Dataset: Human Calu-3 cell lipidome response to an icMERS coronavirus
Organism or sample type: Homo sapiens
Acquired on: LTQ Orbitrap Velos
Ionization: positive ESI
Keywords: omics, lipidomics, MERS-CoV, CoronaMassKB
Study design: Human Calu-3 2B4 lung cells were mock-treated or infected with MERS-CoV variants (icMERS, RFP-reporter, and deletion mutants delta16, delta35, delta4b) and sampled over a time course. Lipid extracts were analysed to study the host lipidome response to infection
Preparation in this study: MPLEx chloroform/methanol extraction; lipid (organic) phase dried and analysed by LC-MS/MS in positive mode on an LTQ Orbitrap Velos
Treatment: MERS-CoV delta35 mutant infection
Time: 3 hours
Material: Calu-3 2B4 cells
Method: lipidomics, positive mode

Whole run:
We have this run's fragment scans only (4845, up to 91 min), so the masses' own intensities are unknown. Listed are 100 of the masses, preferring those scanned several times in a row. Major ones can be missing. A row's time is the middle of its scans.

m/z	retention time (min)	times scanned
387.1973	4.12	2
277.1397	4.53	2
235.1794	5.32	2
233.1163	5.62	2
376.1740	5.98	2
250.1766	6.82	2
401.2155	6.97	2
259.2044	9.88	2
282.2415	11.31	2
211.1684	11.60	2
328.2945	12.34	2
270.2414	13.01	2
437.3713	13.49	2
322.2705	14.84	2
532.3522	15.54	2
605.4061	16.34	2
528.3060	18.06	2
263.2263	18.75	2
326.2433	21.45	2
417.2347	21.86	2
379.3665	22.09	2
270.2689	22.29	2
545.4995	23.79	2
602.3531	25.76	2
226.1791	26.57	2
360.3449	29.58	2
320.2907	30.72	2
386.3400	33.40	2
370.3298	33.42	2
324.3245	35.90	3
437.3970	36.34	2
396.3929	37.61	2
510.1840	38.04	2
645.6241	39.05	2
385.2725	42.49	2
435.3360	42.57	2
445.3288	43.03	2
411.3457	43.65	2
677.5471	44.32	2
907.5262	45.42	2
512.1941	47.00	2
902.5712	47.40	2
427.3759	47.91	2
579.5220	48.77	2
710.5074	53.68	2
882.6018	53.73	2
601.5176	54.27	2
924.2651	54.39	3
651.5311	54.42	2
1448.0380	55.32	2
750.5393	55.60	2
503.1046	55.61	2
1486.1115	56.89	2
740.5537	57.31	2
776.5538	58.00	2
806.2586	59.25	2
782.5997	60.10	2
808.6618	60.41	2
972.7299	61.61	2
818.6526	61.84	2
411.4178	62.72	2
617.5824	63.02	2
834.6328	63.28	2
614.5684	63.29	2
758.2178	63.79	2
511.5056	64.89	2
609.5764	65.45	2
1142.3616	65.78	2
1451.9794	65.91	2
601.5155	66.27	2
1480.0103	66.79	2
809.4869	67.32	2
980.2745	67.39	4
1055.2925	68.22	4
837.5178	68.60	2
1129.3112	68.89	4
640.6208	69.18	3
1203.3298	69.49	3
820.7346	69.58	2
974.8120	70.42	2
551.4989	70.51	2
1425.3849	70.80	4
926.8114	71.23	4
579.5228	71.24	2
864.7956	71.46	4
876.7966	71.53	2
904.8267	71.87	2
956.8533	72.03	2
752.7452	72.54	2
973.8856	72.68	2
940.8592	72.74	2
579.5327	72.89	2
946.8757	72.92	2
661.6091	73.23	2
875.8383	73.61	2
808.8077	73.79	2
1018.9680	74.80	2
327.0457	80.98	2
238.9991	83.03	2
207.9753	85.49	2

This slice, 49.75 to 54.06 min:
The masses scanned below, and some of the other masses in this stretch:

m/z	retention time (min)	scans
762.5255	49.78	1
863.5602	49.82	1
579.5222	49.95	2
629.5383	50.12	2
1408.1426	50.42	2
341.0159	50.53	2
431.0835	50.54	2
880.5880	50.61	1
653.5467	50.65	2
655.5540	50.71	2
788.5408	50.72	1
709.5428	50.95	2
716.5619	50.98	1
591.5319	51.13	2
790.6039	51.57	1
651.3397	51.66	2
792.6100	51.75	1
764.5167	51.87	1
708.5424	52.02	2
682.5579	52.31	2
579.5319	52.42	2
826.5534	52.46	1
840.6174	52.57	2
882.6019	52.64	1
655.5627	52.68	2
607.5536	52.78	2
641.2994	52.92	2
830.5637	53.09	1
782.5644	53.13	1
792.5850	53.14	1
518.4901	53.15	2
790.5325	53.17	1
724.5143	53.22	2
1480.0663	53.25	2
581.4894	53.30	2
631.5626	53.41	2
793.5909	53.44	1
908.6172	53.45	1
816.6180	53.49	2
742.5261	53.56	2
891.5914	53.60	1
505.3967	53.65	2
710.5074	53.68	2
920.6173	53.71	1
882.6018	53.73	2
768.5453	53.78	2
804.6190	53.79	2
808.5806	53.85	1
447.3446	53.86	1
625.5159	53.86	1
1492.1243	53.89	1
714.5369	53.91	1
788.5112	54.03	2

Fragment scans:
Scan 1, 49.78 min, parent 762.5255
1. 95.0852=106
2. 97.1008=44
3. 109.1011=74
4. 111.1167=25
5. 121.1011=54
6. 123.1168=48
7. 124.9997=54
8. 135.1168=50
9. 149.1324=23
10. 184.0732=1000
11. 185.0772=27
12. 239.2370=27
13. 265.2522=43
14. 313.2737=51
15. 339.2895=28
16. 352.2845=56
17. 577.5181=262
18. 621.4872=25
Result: Ion C40H77NO10P+, likely [M+H]+ of C40H76NO10P; structure open. Estimated probability 0.99. Class: Glycerophospholipids.
Assigned peaks:
- 95.0852 = C7H11+
- 97.1008 = C7H13+
- 109.1011 = C8H13+
- 121.1011 = C9H13+
- 123.1168 = C9H15+
- 124.9997 = C2H6O4P+
- 135.1168 = C10H15+
- 184.0732 = C5H15NO4P+
- 265.2522 = C18H33O+
- 313.2737 = C19H37O3+
- 352.2845 = C21H38NO3+
- 577.5181 = C37H69O4+

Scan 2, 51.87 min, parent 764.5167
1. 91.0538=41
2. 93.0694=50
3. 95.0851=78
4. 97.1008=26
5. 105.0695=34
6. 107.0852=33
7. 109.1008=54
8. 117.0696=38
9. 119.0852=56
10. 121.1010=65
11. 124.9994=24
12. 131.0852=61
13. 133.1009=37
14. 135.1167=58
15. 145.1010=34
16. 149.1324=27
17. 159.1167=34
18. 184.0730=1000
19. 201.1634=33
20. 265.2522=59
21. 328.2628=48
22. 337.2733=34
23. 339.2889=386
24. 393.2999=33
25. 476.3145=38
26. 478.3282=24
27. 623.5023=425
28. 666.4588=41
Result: The ion is C43H75NO8P+. Estimated probability 0.98. Class: Glycerophospholipids.
Assigned peaks:
- 91.0538 = C7H7+
- 93.0694 = C7H9+
- 95.0851 = C7H11+
- 109.1008 = C8H13+
- 119.0852 = C9H11+
- 121.1010 = C9H13+
- 131.0852 = C10H11+
- 135.1167 = C10H15+
- 184.0730 = C5H15NO4P+
- 265.2522 = C18H33O+
- 328.2628 = C22H34NO+
- 339.2889 = C21H39O3+
- 623.5023 = C41H67O4+

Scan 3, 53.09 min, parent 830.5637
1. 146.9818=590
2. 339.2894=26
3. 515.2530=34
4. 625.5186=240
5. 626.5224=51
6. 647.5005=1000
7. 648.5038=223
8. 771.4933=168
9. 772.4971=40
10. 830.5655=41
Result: Ion C46H82NNaO8P+, likely [M+Na]+ of C46H82NO8P; structure open. Estimated probability 0.78. Class: Glycerophospholipids.
Assigned peaks:
- 146.9818 = C2H5NaO4P+
- 771.4933 = C43H73NaO8P+ (C3H9N lost)
- 830.5655 = C46H82NNaO8P+ (precursor)

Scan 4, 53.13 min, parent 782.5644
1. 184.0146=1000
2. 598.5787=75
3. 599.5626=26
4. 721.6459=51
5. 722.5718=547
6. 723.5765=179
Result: Probably PC 36:4, C44H80NO8P, as [M+H]+. This scan alone may not settle the call. Estimated probability 0.72.
Assigned peaks:
- 184.0146 = C7H7NO3P+
- 598.5787 = C37H76NO4+

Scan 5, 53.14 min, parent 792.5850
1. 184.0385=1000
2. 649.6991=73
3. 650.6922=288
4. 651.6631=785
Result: A weak lead: PC O-38:6, C46H82NO7P, [M+H]+. Some main peaks are unassigned, so the spectrum may be mixed.

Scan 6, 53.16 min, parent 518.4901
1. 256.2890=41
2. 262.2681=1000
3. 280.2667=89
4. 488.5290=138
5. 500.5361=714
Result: The ion is C34H64NO2+. This scan alone may not settle the call.

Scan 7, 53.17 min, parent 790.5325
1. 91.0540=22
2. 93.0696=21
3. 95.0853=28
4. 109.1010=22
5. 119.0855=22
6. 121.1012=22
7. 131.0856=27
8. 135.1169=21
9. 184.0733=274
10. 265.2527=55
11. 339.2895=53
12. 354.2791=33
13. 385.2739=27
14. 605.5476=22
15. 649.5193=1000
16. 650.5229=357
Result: The ion is C45H77NO8P+. Estimated probability 0.99. Class: Glycerophospholipids.
Assigned peaks:
- 184.0733 = C5H15NO4P+
- 265.2527 = C18H33O+
- 339.2895 = C21H39O3+
- 649.5193 = C43H69O4+

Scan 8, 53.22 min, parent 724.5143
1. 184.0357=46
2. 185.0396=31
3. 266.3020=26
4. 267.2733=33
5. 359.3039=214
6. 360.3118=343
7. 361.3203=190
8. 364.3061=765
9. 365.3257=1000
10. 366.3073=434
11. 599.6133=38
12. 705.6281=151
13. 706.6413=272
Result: Ion formula probably C41H73NO7P+. The selected precursor is its M+2 isotope peak.

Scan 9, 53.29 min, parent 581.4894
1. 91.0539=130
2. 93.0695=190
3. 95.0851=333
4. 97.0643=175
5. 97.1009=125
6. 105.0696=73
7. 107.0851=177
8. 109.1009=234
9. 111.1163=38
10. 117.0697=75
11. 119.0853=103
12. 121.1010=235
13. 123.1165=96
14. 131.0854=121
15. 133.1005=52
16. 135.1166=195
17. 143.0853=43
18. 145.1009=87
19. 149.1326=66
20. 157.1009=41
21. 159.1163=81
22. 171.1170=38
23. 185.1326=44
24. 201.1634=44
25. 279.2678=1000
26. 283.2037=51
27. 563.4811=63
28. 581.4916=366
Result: Ion formula probably C39H65O3+.
Assigned peaks:
- 91.0539 = C7H7+
- 93.0695 = C7H9+
- 95.0851 = C7H11+
- 97.0643 = C6H9O+
- 97.1009 = C7H13+
- 105.0696 = C8H9+
- 107.0851 = C8H11+
- 109.1009 = C8H13+
- 117.0697 = C9H9+
- 119.0853 = C9H11+
- 121.1010 = C9H13+
- 123.1165 = C9H15+
- 131.0854 = C10H11+
- 133.1005 = C10H13+
- 135.1166 = C10H15+
- 143.0853 = C11H11+
- 145.1009 = C11H13+
- 149.1326 = C11H17+
- 157.1009 = C12H13+
- 159.1163 = C12H15+
- 185.1326 = C14H17+
- 201.1634 = C15H21+
- 279.2678 = C19H35O+
- 563.4811 = C39H63O2+ (H2O lost)
- 581.4916 = C39H65O3+ (precursor)

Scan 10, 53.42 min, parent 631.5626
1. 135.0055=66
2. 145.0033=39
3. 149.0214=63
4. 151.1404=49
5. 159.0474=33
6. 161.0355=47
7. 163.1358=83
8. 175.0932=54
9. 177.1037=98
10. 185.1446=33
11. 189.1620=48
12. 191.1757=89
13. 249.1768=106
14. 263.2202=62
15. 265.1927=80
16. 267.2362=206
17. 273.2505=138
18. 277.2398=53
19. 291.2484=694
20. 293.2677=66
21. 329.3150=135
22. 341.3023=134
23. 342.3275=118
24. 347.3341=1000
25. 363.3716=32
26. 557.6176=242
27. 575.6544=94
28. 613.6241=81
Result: Ion formula probably C41H75O4+.

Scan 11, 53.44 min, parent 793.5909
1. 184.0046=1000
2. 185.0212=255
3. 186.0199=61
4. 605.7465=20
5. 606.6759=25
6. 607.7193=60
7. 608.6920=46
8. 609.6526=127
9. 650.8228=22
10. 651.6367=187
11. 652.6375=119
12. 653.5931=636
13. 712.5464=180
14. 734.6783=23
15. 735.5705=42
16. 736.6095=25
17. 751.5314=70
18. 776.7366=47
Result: Ion formula probably C46H83NO7P+. The selected precursor is its M+1 isotope peak.

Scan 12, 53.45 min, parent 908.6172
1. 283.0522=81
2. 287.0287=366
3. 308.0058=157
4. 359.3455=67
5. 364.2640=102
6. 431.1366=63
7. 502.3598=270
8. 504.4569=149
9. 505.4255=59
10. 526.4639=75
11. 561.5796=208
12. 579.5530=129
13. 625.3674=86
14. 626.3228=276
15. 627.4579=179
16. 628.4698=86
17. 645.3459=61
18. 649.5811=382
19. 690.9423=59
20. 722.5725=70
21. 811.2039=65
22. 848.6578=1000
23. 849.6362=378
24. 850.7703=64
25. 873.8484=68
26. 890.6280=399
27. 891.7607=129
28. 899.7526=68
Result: Ion formula probably C47H91NO13P+. This scan alone may not settle the call.

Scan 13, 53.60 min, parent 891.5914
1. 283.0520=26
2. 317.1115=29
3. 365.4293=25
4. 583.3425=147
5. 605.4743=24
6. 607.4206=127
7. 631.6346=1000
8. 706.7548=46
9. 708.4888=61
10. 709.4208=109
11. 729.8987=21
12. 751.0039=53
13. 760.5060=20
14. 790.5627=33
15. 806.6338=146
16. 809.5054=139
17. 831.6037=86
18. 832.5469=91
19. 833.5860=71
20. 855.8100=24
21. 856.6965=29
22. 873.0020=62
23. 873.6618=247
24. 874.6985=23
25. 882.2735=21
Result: Ion formula probably C47H88O13P+. Another ion of the same compound would help confirm this.

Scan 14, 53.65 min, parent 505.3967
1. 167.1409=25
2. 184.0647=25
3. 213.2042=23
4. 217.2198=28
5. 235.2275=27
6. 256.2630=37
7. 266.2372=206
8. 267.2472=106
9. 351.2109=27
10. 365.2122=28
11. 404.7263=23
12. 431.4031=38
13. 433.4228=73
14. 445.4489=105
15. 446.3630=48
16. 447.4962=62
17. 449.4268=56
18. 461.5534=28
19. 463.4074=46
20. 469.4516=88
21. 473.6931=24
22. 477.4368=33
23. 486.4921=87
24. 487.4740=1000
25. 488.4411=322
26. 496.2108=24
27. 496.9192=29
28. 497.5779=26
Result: Ion formula probably C30H53N2O4+. This scan alone may not settle the call.

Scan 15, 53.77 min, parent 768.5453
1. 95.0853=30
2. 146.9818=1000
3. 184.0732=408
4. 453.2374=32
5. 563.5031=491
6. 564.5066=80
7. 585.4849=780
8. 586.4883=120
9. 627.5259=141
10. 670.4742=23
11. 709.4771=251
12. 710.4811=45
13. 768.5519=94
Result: Ion formula probably C41H80NNaO8P+. Estimated probability 0.74. Class: Glycerophospholipids.
Assigned peaks:
- 146.9818 = C2H5NaO4P+
- 563.5031 = C36H67O4+
- 709.4771 = C38H71NaO8P+ (C3H9N lost)
- 768.5519 = C41H80NNaO8P+ (precursor)

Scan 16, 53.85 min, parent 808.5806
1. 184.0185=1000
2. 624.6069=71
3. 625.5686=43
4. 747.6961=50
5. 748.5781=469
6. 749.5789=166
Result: Ion formula probably C46H83NO8P+. Some main peaks are unassigned, so the spectrum may be mixed.

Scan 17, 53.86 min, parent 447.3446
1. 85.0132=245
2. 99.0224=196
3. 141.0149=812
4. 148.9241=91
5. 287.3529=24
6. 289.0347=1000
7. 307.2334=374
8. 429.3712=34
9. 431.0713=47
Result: Ion formula probably C28H47O4+. Some main peaks are unassigned, so the spectrum may be mixed.

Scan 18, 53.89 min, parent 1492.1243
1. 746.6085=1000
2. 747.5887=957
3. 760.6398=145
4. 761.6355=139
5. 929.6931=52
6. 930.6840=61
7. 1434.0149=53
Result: Ion formula probably C82H161N2O16P2+. Another ion of the same compound would help confirm this. Some main peaks are unassigned, so the spectrum may be mixed.

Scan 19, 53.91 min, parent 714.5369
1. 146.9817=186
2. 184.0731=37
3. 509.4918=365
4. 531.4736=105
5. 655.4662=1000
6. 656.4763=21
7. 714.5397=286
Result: Probably PC O-30:0, C38H78NO7P, as [M+Na]+. Estimated probability 0.89.
Assigned peaks:
- 146.9817 = C2H5NaO4P+
- 509.4918 = C33H65O3+
- 531.4736 = C33H64NaO3+
- 655.4662 = C35H69NaO7P+ (C3H9N lost)
- 714.5397 = C38H78NNaO7P+ (precursor)

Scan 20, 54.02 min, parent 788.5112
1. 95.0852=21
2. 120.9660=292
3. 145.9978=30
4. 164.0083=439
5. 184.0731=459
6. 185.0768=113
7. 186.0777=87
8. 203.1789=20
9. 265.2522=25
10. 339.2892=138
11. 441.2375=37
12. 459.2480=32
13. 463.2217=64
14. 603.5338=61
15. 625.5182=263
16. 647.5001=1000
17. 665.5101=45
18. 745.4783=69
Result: Ion C43H76NNaO8P+, likely [M+Na]+ of C43H76NO8P; structure open. Estimated probability 0.84. Class: Glycerophospholipids.
Assigned peaks:
- 164.0083 = C2H8NNaO4P+
- 339.2892 = C21H39O3+
- 463.2217 = C23H37NaO6P+
- 647.5001 = C41H68NaO4+
- 745.4783 = C41H71NaO8P+ (C2H5N lost)

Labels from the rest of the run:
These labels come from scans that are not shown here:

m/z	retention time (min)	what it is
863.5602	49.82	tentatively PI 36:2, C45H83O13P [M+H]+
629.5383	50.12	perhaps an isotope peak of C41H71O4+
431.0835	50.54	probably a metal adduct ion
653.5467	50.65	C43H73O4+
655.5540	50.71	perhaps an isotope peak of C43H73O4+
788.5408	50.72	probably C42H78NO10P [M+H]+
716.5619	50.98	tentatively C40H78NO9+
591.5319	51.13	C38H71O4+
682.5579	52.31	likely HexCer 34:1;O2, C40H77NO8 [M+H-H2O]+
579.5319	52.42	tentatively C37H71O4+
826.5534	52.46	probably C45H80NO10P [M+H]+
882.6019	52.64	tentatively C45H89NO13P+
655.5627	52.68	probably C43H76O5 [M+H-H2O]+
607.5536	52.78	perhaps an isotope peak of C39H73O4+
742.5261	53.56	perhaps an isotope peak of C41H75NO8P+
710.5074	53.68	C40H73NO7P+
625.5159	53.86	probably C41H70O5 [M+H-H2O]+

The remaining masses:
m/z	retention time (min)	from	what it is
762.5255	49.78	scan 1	probably C40H76NO10P [M+H]+
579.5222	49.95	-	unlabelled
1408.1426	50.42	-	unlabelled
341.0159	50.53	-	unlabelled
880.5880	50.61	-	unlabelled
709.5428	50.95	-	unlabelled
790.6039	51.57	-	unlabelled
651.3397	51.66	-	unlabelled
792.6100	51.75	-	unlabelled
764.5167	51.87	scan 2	C43H75NO8P+
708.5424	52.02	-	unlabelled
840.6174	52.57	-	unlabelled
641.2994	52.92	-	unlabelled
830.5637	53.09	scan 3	probably C46H82NO8P [M+Na]+
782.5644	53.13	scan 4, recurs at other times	likely PC 36:4, C44H80NO8P [M+H]+ (perhaps background, or a peak's tail)
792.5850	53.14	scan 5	tentatively PC O-38:6, C46H82NO7P [M+H]+ (the spectrum may be mixed)
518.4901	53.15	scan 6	probably C34H64NO2+
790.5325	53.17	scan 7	C45H77NO8P+
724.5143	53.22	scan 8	perhaps an isotope peak of C41H73NO7P+
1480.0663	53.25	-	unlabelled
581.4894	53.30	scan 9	tentatively C39H65O3+
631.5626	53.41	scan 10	tentatively C41H75O4+
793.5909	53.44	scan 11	perhaps an isotope peak of C46H83NO7P+
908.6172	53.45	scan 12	tentatively C47H91NO13P+
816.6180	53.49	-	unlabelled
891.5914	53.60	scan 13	tentatively C47H88O13P+
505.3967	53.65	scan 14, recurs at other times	tentatively C30H53N2O4+ (perhaps background, or a peak's tail)
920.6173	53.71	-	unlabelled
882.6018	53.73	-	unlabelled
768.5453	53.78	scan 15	tentatively C41H80NNaO8P+
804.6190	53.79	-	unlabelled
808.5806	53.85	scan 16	tentatively C46H83NO8P+ (the spectrum may be mixed)
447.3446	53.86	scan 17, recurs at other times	tentatively C28H47O4+ (the spectrum may be mixed) (perhaps background, or a peak's tail)
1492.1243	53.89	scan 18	tentatively C82H161N2O16P2+ (the spectrum may be mixed)
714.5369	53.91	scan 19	likely PC O-30:0, C38H78NO7P [M+Na]+
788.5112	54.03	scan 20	probably C43H76NO8P [M+Na]+